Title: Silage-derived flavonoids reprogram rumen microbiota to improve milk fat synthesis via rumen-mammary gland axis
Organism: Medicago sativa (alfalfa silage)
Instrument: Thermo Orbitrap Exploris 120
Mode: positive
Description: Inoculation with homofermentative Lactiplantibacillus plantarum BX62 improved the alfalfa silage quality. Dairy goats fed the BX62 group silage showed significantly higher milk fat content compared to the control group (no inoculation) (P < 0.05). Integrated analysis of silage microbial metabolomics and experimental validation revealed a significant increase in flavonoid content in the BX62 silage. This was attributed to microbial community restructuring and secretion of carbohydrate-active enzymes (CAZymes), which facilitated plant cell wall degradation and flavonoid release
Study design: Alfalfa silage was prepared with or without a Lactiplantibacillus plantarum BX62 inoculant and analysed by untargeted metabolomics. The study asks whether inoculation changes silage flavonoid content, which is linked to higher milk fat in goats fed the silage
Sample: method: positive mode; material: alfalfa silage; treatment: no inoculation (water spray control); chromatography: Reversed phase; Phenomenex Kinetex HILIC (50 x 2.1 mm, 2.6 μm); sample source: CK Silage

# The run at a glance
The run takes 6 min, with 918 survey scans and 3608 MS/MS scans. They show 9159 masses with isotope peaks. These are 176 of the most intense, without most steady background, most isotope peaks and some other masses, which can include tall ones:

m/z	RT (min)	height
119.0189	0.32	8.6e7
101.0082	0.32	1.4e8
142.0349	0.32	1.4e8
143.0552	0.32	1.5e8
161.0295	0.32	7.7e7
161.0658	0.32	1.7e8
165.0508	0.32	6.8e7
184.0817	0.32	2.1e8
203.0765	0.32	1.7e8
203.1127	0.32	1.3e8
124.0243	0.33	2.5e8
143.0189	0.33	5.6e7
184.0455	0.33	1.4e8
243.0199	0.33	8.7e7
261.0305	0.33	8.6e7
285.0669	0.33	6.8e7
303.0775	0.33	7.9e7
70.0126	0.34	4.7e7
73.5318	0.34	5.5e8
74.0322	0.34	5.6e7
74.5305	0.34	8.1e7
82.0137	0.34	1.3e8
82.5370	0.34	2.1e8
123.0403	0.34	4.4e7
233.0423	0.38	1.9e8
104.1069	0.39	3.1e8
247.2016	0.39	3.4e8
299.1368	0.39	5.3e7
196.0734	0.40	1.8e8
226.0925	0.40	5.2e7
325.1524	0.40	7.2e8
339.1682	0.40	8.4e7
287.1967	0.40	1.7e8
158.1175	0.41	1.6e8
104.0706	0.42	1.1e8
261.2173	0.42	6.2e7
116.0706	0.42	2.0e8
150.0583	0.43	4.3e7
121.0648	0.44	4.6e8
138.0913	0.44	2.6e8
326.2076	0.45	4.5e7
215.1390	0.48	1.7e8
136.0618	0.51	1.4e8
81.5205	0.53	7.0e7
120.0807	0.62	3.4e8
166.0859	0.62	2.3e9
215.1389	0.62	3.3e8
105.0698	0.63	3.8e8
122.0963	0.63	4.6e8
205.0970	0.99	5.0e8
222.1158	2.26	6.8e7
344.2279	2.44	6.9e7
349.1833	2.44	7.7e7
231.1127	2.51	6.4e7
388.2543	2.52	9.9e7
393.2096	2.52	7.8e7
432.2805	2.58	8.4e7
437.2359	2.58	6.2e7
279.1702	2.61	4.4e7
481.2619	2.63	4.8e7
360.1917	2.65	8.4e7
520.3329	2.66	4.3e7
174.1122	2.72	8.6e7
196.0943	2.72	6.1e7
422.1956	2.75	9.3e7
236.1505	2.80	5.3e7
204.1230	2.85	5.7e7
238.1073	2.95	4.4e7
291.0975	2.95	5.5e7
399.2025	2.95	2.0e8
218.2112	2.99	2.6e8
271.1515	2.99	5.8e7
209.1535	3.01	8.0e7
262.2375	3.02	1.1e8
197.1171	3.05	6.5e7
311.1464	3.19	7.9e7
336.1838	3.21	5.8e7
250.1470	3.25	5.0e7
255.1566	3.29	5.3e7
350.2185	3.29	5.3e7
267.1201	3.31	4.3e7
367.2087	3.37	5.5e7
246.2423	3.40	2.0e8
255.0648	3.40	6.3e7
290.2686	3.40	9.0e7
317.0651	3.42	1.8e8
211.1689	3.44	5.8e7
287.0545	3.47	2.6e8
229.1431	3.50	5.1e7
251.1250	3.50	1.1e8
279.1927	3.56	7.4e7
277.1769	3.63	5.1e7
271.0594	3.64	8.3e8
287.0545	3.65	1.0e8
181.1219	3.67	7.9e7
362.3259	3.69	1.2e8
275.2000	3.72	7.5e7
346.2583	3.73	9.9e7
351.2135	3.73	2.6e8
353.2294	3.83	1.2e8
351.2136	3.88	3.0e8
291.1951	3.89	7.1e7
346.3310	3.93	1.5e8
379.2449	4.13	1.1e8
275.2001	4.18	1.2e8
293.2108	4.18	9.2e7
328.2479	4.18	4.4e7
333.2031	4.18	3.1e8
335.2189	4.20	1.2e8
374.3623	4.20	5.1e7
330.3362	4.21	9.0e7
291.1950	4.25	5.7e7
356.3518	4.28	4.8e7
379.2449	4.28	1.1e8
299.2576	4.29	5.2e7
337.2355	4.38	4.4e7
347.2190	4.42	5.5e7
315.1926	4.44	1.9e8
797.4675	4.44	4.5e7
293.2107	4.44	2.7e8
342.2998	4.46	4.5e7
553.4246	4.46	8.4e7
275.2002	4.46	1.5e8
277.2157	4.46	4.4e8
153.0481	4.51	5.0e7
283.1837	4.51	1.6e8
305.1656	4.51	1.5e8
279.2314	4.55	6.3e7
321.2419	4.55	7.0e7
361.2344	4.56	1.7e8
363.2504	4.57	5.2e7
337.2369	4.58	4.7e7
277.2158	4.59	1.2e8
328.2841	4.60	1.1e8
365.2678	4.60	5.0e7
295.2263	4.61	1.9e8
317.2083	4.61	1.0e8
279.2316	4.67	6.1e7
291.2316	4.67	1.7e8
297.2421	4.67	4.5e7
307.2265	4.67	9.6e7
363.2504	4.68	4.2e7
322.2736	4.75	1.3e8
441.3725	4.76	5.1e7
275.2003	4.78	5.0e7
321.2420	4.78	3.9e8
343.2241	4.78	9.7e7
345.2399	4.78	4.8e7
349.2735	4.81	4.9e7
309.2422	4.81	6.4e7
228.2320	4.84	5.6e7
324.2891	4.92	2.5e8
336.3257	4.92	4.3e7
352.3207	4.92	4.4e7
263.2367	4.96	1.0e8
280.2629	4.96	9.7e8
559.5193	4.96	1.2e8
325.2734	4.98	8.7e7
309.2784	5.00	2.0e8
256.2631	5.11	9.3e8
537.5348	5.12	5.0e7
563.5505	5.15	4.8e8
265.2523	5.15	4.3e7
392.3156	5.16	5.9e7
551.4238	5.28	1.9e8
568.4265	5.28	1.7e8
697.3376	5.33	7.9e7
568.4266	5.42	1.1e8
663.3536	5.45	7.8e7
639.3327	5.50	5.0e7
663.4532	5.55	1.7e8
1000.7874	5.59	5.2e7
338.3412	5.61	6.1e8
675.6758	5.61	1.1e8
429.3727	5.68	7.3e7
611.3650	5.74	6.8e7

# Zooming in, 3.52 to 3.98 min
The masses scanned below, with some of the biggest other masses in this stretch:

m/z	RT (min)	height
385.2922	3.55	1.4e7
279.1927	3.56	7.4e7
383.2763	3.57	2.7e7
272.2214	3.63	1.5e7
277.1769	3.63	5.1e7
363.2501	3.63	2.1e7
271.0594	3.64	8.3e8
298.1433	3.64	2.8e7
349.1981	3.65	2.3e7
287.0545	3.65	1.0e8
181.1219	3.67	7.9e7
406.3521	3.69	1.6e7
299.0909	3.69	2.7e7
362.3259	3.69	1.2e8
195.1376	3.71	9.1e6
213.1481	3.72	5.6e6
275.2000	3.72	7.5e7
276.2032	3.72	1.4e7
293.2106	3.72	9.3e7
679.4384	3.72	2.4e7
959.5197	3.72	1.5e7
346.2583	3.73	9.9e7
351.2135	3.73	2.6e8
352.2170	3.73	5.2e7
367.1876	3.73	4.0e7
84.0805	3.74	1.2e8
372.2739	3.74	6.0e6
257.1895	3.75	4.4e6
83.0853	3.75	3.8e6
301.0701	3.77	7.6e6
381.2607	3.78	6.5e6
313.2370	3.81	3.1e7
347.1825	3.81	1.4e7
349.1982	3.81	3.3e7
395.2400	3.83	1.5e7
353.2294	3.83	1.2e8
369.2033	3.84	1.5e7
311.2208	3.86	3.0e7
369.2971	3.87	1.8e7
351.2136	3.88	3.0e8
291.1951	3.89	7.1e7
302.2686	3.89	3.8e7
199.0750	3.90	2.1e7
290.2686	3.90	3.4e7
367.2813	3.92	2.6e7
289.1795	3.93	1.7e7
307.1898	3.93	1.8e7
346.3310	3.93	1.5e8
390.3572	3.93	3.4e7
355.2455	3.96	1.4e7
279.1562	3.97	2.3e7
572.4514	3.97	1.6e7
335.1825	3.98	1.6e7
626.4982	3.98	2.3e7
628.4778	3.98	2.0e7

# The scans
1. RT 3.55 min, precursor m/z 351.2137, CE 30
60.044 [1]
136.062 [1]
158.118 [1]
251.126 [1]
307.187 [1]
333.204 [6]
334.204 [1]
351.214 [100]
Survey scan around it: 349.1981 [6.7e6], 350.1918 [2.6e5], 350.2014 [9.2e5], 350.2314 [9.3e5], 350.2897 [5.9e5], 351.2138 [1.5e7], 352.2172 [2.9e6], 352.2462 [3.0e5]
Best ion formula, uncertain: C18H32NaO5+. This scan alone may not settle the call. Confidence 0.74.
Peak formulas, by exact mass: 251.126 = C12H20NaO4+; 307.187 = C16H28NaO4+ loss of C2H4O; 333.204 = C18H30NaO4+ loss of H2O; 351.214 = precursor

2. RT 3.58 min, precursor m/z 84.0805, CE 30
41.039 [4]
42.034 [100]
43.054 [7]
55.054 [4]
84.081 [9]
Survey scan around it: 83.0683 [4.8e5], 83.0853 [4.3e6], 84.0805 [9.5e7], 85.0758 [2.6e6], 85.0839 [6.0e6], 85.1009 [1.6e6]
C5H10N+; most likely C5H9N as [M+H]+. No structure assigned. Confidence 0.89. Class: Organonitrogen compounds.
Peak formulas, by exact mass: 42.034 = C2H4N+ loss of C3H6; 43.054 = C3H7+ loss of C2H3N; 84.081 = precursor
Candidates for C5H9N [M+H]+, with the chance of each: 32% Isovaleronitrile, CC(C)CC#N; 68% none of these

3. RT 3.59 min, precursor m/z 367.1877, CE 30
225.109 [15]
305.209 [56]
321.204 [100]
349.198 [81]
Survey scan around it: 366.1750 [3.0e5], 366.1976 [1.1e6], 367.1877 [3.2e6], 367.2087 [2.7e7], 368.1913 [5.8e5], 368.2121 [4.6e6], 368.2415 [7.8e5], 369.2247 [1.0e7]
Comes out with scan 1, and the two masses fit one molecule, C18H32O5, as [M+Na]+ there and [M+K]+ here. The ion is then C18H32KO5+.

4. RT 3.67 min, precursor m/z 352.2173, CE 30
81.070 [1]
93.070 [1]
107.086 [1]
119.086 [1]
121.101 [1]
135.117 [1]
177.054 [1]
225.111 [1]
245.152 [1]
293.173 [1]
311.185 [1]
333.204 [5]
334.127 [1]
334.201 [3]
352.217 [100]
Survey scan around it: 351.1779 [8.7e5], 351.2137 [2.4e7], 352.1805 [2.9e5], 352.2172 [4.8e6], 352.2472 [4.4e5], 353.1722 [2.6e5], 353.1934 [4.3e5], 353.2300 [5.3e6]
Best ion formula, uncertain: C18H32NaO5+. What was isolated is the M+1 isotope of that ion. Confidence 0.74.

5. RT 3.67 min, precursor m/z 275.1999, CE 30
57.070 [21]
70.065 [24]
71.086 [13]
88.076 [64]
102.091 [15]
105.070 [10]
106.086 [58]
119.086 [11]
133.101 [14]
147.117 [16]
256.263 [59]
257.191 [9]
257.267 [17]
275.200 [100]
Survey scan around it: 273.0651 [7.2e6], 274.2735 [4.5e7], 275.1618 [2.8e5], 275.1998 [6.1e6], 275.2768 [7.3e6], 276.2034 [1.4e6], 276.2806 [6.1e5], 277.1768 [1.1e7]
Low-mass fragments fit 147.117 C11H15+, 133.101 C10H13+, 119.086 C9H11+, 105.070 C8H9+, 71.086 C5H11+, 70.065 C4H8N+, 57.070 C4H9+. Formula: undetermined. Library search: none. The spectrum may be mixed.

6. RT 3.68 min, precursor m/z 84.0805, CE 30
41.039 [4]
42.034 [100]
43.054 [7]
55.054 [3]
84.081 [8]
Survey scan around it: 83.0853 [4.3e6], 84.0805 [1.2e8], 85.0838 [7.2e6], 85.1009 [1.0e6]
Composition C5H10N+; not identified further. Confidence 0.99. Class: Organonitrogen compounds.
Peak formulas, by exact mass: 42.034 = C2H4N+ loss of C3H6; 43.054 = C3H7+ loss of C2H3N; 84.081 = precursor

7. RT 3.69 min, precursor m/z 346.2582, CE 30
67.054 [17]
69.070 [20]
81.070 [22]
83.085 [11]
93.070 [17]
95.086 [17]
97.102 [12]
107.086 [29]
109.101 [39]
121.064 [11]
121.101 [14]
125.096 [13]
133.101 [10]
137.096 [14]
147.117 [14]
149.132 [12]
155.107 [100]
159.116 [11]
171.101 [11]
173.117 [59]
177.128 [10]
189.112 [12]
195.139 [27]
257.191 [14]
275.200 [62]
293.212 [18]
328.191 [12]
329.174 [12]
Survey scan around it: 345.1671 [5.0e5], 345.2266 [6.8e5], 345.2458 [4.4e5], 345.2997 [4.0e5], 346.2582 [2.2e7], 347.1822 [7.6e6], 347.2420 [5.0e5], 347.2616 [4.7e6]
Appears at about the same time as scan 1, and together they fit one molecule, C18H32O5, as [M+Na]+ there and [M+NH4]+ here. The ion is then C18H36NO5+.
Peak formulas, by exact mass: 67.054 = C5H7+; 69.070 = C5H9+; 81.070 = C6H9+; 83.085 = C6H11+; 93.070 = C7H9+; 95.086 = C7H11+; 97.102 = C7H13+; 107.086 = C8H11+; 109.101 = C8H13+; 121.064 = C8H9O+; 121.101 = C9H13+; 125.096 = C8H13O+; 133.101 = C10H13+; 137.096 = C9H13O+; 147.117 = C11H15+; 149.132 = C11H17+; 155.107 = C9H15O2+; 159.116 = C12H15+; 171.101 = C9H15O3+; 173.117 = C9H17O3+; 177.128 = C12H17O+; 189.112 = C9H17O4+; 257.191 = C18H25O+; 275.200 = C18H27O2+; 293.212 = C18H29O3+ loss of 2 H2O + NH3

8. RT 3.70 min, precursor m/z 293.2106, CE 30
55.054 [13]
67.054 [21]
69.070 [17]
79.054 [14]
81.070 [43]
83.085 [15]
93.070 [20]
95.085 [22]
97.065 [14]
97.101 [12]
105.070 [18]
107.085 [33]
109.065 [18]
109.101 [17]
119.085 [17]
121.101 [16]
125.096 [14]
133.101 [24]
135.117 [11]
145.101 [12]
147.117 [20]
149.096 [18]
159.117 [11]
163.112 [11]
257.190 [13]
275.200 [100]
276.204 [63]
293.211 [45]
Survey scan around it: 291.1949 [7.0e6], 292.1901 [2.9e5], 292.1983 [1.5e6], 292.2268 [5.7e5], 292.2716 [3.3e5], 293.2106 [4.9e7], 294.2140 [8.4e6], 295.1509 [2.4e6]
Composition C18H29O3+; not identified further. Confidence 1.00.
Peak formulas, by exact mass: 55.054 = C4H7+; 67.054 = C5H7+; 69.070 = C5H9+; 79.054 = C6H7+; 81.070 = C6H9+; 83.085 = C6H11+; 93.070 = C7H9+; 95.085 = C7H11+; 97.065 = C6H9O+; 97.101 = C7H13+; 105.070 = C8H9+; 107.085 = C8H11+; 109.065 = C7H9O+; 109.101 = C8H13+; 119.085 = C9H11+; 121.101 = C9H13+; 125.096 = C8H13O+; 133.101 = C10H13+; 135.117 = C10H15+; 145.101 = C11H13+; 147.117 = C11H15+; 149.096 = C10H13O+; 159.117 = C12H15+; 163.112 = C11H15O+; 257.190 = C18H25O+ loss of 2 H2O; 275.200 = C18H27O2+ loss of H2O; 293.211 = precursor

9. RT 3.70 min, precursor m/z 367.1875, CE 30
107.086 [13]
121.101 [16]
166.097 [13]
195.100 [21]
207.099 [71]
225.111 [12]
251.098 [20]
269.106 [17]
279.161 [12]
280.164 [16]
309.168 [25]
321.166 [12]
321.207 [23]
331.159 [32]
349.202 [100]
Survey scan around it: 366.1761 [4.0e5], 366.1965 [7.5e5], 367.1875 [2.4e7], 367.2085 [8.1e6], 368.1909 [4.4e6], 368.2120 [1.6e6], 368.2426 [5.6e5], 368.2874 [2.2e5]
Appears at about the same time as scan 1, and the two masses fit one molecule, C18H32O5, as [M+Na]+ there and [M+K]+ here. So this ion is probably C18H32KO5+.

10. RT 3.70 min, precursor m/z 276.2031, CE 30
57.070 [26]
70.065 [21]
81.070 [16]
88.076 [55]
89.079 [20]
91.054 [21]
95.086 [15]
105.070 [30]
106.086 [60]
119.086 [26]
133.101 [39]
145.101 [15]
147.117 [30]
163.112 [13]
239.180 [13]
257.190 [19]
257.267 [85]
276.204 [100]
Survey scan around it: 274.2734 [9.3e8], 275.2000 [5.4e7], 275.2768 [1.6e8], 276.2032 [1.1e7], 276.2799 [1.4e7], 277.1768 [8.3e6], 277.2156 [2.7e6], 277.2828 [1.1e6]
Low-mass fragments fit 95.086 C7H11+, 88.076 C4H10NO+, 81.070 C6H9+, 70.065 C4H8N+, 57.070 C4H9+. Formula: undetermined. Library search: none. The spectrum may be mixed.

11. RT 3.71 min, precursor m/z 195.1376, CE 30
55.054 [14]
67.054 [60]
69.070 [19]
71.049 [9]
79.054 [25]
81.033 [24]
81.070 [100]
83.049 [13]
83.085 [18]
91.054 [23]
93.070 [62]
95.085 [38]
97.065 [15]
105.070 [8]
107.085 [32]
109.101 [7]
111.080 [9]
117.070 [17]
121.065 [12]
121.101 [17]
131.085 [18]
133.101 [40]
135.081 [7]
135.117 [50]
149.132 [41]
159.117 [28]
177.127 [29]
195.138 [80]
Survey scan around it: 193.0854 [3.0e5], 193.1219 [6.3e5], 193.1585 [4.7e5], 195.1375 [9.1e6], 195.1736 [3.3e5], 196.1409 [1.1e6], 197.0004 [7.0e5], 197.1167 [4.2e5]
Composition C12H19O2+; not identified further. Confidence 1.00.
Peak formulas, by exact mass: 55.054 = C4H7+; 67.054 = C5H7+; 69.070 = C5H9+; 71.049 = C4H7O+; 79.054 = C6H7+; 81.033 = C5H5O+; 81.070 = C6H9+; 83.049 = C5H7O+; 83.085 = C6H11+; 91.054 = C7H7+; 93.070 = C7H9+; 95.085 = C7H11+; 97.065 = C6H9O+ loss of C6H10O; 105.070 = C8H9+ loss of C4H10O2; 107.085 = C8H11+ loss of C4H8O2; 109.101 = C8H13+ loss of C4H6O2; 111.080 = C7H11O+ loss of C5H8O; 117.070 = C9H9+; 121.065 = C8H9O+ loss of C4H10O; 121.101 = C9H13+ loss of C3H6O2; 131.085 = C10H11+; 133.101 = C10H13+ loss of C2H6O2; 135.081 = C9H11O+ loss of C3H8O; 135.117 = C10H15+ loss of C2H4O2; 149.132 = C11H17+ loss of CH2O2; 159.117 = C12H15+ loss of 2 H2O; 177.127 = C12H17O+ loss of H2O; 195.138 = precursor

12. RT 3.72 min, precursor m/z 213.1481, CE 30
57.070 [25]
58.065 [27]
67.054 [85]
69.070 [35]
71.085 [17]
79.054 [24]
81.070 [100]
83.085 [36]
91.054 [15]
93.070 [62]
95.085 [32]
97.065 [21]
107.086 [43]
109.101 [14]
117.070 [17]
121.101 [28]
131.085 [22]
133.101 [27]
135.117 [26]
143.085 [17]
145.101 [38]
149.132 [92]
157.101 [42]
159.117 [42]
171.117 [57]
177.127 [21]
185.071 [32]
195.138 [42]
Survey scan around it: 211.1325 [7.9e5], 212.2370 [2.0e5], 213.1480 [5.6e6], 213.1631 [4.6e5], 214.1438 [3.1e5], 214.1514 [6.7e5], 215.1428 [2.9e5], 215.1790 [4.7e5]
Precursor ion composition C12H21O3+; no structure assigned.
Peak formulas, by exact mass: 57.070 = C4H9+; 67.054 = C5H7+; 69.070 = C5H9+; 71.085 = C5H11+; 79.054 = C6H7+; 81.070 = C6H9+; 83.085 = C6H11+; 91.054 = C7H7+; 93.070 = C7H9+; 95.085 = C7H11+; 97.065 = C6H9O+; 107.086 = C8H11+; 109.101 = C8H13+; 117.070 = C9H9+; 121.101 = C9H13+ loss of C3H8O3; 131.085 = C10H11+; 133.101 = C10H13+; 135.117 = C10H15+ loss of C2H6O3; 143.085 = C11H11+; 145.101 = C11H13+; 149.132 = C11H17+ loss of CH2O2 + H2O; 159.117 = C12H15+ loss of 3 H2O; 177.127 = C12H17O+ loss of 2 H2O; 195.138 = C12H19O2+ loss of H2O

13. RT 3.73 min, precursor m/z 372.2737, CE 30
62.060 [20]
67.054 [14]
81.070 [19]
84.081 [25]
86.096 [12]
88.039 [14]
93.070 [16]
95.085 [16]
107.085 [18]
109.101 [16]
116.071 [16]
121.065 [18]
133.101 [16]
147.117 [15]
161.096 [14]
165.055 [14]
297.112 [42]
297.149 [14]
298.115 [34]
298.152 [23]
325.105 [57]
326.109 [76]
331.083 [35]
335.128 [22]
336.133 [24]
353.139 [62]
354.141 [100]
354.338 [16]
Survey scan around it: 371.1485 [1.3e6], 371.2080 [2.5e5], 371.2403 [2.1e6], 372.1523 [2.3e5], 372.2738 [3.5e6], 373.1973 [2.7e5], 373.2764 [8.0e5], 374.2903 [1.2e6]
Best ion formula, uncertain: C20H38NO5+. This scan alone may not settle the call.

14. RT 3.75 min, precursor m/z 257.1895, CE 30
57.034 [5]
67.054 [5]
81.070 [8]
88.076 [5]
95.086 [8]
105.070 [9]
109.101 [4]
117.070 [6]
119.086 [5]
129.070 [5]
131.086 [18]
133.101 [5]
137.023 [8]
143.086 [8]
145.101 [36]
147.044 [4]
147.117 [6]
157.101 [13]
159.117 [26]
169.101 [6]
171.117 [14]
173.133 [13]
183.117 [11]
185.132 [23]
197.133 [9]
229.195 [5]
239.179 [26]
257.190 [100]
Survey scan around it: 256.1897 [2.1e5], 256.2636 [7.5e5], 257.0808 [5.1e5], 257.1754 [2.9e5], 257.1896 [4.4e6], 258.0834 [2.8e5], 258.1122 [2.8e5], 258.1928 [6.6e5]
Composition C18H25O+; not identified further. Confidence 1.00.
Peak formulas, by exact mass: 57.034 = C3H5O+; 67.054 = C5H7+; 81.070 = C6H9+; 95.086 = C7H11+; 105.070 = C8H9+; 109.101 = C8H13+; 117.070 = C9H9+; 119.086 = C9H11+; 129.070 = C10H9+; 131.086 = C10H11+; 133.101 = C10H13+; 143.086 = C11H11+; 145.101 = C11H13+; 147.117 = C11H15+; 157.101 = C12H13+; 159.117 = C12H15+ loss of C6H10O; 169.101 = C13H13+ loss of C5H12O; 171.117 = C13H15+ loss of C5H10O; 173.133 = C13H17+ loss of C5H8O; 183.117 = C14H15+ loss of C4H10O; 185.132 = C14H17+ loss of C4H8O; 197.133 = C15H17+ loss of C3H8O; 229.195 = C17H25+ loss of CO; 239.179 = C18H23+ loss of H2O; 257.190 = precursor

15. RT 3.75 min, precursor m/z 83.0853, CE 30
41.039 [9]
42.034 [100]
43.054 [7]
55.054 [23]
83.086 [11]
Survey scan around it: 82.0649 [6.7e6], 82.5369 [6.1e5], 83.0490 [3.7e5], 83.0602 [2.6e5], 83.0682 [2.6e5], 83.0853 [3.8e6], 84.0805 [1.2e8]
Composition C6H11+; not identified further. May be an in-source fragment. Much of the strong signal is not assigned to this ion.

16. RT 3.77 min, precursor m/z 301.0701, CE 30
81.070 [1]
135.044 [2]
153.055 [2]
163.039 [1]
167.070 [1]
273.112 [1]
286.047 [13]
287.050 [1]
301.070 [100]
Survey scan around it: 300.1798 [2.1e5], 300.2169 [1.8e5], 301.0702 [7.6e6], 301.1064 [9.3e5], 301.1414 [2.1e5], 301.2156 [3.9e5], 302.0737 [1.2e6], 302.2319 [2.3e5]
Composition C16H13O6+; not identified further. Confidence 0.99. Class: Flavonoids.
Peak formulas, by exact mass: 135.044 = C8H7O2+; 153.055 = C8H9O3+; 163.039 = C9H7O3+; 286.047 = C15H10O6+•; 301.070 = precursor

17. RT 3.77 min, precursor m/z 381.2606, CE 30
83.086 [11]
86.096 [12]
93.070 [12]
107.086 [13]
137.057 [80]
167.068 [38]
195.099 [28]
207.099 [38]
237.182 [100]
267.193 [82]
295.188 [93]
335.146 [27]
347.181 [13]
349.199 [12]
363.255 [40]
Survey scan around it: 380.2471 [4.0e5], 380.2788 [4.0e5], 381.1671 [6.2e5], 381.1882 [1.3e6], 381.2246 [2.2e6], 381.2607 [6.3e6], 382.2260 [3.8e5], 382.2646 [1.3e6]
Low-mass fragments fit 107.086 C8H11+, 93.070 C7H9+, 86.096 C5H12N+, 83.086 C6H11+. Formula: undetermined. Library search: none.

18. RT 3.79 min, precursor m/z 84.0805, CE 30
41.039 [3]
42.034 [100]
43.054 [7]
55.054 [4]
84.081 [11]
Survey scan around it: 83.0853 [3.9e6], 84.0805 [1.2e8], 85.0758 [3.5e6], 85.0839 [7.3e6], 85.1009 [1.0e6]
C5H10N+; most likely C5H9N as [M+H]+. No structure assigned. Confidence 0.89. Class: Organonitrogen compounds.
Peak formulas, by exact mass: 42.034 = C2H4N+ loss of C3H6; 43.054 = C3H7+ loss of C2H3N; 84.081 = precursor
Candidates for C5H9N [M+H]+, with the chance of each: 32% Isovaleronitrile, CC(C)CC#N; 68% none of these

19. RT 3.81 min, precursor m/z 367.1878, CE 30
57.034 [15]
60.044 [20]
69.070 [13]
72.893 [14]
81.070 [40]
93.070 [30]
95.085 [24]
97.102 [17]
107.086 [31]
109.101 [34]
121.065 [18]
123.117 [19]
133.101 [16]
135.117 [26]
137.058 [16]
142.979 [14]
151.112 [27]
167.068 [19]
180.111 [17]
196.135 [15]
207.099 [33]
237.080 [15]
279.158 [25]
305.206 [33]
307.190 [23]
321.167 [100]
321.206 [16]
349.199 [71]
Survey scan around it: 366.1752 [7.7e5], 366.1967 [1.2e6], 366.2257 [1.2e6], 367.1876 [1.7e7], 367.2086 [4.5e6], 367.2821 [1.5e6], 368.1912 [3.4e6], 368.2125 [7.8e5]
This mass peaks at the same time as that of scan 1, and the two masses fit one molecule, C18H32O5, as [M+Na]+ there and [M+K]+ here. That would make the ion C18H32KO5+.

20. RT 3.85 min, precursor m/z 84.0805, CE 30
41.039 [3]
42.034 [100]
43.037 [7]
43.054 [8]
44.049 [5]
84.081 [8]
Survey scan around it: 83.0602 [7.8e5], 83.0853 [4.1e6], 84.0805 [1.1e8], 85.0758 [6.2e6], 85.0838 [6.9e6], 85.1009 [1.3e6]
C5H10N+; most likely C5H9N as [M+H]+. No structure assigned. Confidence 0.88. Class: Organonitrogen compounds.
Peak formulas, by exact mass: 42.034 = C2H4N+ loss of C3H6; 43.054 = C3H7+ loss of C2H3N; 44.049 = C2H6N+ loss of C3H4; 84.081 = precursor
Candidates for C5H9N [M+H]+, with the chance of each: 32% Isovaleronitrile, CC(C)CC#N; 68% none of these

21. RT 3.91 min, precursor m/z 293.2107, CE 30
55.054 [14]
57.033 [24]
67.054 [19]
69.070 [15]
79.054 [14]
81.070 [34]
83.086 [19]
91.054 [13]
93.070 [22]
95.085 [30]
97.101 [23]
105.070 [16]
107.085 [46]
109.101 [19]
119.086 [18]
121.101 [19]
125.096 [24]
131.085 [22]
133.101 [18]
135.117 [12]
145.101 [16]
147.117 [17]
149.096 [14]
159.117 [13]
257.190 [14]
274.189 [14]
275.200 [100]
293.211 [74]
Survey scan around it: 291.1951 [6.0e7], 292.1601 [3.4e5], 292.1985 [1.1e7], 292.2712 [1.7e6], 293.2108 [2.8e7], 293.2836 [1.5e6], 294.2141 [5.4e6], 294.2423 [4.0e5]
Composition C18H29O3+; not identified further. Confidence 1.00. Class: Fatty Acyls.
Peak formulas, by exact mass: 55.054 = C4H7+; 57.033 = C3H5O+; 67.054 = C5H7+; 69.070 = C5H9+; 79.054 = C6H7+; 81.070 = C6H9+; 83.086 = C6H11+; 91.054 = C7H7+; 93.070 = C7H9+; 95.085 = C7H11+; 97.101 = C7H13+; 105.070 = C8H9+; 107.085 = C8H11+; 109.101 = C8H13+; 119.086 = C9H11+; 121.101 = C9H13+; 125.096 = C8H13O+; 131.085 = C10H11+; 133.101 = C10H13+; 135.117 = C10H15+; 145.101 = C11H13+; 147.117 = C11H15+; 149.096 = C10H13O+; 159.117 = C12H15+; 257.190 = C18H25O+ loss of 2 H2O; 275.200 = C18H27O2+ loss of H2O; 293.211 = precursor

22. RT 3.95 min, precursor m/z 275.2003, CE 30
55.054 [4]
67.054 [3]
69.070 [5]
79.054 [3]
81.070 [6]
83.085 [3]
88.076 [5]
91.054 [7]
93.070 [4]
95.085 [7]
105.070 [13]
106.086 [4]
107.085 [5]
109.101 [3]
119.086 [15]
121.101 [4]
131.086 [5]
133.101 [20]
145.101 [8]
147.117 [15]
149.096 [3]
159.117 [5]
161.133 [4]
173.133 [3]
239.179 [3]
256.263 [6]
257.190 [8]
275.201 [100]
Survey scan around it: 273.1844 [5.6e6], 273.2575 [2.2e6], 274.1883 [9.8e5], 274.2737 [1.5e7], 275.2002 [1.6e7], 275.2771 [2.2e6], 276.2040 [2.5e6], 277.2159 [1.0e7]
This mass peaks at the same time as that of scan 8, which has this ion among its fragments, so it may be a piece broken off in the ion source. Going by this scan only: The ion is best explained as C18H27O2+.
Peak formulas, by exact mass: 55.054 = C4H7+; 67.054 = C5H7+; 69.070 = C5H9+; 79.054 = C6H7+; 81.070 = C6H9+; 83.085 = C6H11+; 91.054 = C7H7+; 93.070 = C7H9+; 95.085 = C7H11+; 105.070 = C8H9+; 107.085 = C8H11+; 109.101 = C8H13+; 119.086 = C9H11+; 121.101 = C9H13+; 131.086 = C10H11+; 133.101 = C10H13+; 145.101 = C11H13+; 147.117 = C11H15+; 149.096 = C10H13O+; 159.117 = C12H15+; 161.133 = C12H17+; 173.133 = C13H17+; 239.179 = C18H23+ loss of 2 H2O; 257.190 = C18H25O+ loss of H2O; 275.201 = precursor

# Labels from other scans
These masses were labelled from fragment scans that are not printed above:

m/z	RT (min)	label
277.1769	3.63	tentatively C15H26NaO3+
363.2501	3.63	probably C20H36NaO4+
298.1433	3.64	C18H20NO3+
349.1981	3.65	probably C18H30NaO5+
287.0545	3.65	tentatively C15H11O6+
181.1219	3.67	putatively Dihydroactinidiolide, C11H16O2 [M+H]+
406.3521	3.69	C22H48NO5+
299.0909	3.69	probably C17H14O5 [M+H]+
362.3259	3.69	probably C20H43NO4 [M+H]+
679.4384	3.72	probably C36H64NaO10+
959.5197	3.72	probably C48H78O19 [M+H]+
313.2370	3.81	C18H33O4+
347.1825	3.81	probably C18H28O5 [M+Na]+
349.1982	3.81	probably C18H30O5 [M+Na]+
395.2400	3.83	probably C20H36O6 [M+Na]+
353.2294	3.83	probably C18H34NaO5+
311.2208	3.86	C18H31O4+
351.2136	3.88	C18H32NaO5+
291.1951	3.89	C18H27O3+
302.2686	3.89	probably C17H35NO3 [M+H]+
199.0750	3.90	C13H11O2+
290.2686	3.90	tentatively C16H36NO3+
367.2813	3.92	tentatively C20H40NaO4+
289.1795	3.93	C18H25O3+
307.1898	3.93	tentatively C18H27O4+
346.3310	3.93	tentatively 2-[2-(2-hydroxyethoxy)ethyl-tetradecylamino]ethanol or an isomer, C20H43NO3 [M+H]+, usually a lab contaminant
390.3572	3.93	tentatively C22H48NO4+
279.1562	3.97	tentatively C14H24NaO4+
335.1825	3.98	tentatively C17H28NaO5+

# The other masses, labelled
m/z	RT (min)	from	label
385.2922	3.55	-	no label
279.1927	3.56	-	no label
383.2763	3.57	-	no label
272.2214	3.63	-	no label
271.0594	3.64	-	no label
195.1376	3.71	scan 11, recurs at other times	C12H19O2+ (perhaps background, or a peak's tail)
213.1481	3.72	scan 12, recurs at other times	C12H21O3+ (perhaps background, or a peak's tail)
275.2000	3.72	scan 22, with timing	C18H27O2+, probably an in-source fragment of the molecule that gives 293.2106 (C18H29O3+)
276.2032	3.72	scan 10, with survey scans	probably an isotope peak of 275.2000
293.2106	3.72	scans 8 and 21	C18H29O3+
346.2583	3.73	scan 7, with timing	probably [M+NH4]+ of the molecule that gives 351.2135 (tentatively C18H32O5)
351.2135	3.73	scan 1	tentatively C18H32NaO5+, which with 346.2583 and 367.1876 fits [M+Na]+ of C18H32O5
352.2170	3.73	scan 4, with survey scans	probably an isotope peak of 351.2135
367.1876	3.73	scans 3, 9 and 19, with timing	probably [M+K]+ of the molecule that gives 351.2135 (tentatively C18H32O5)
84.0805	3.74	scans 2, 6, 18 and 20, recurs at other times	probably C5H9N [M+H]+ (perhaps background, or a peak's tail)
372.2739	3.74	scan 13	tentatively C20H38NO5+
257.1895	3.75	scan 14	C18H25O+
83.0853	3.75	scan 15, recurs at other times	probably C6H11+ (the spectrum may be mixed) (perhaps background, or a peak's tail)
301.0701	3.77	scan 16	C16H13O6+
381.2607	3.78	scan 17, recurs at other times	no label (perhaps background, or a peak's tail)
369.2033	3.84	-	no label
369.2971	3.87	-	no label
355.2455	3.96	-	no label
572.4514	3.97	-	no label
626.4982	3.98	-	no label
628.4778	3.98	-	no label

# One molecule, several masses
- At 3.73 min, 3 masses probably come from one molecule, C18H32O5: 351.2135 [M+Na]+, 346.2583 [M+NH4]+ and 367.1876 [M+K]+.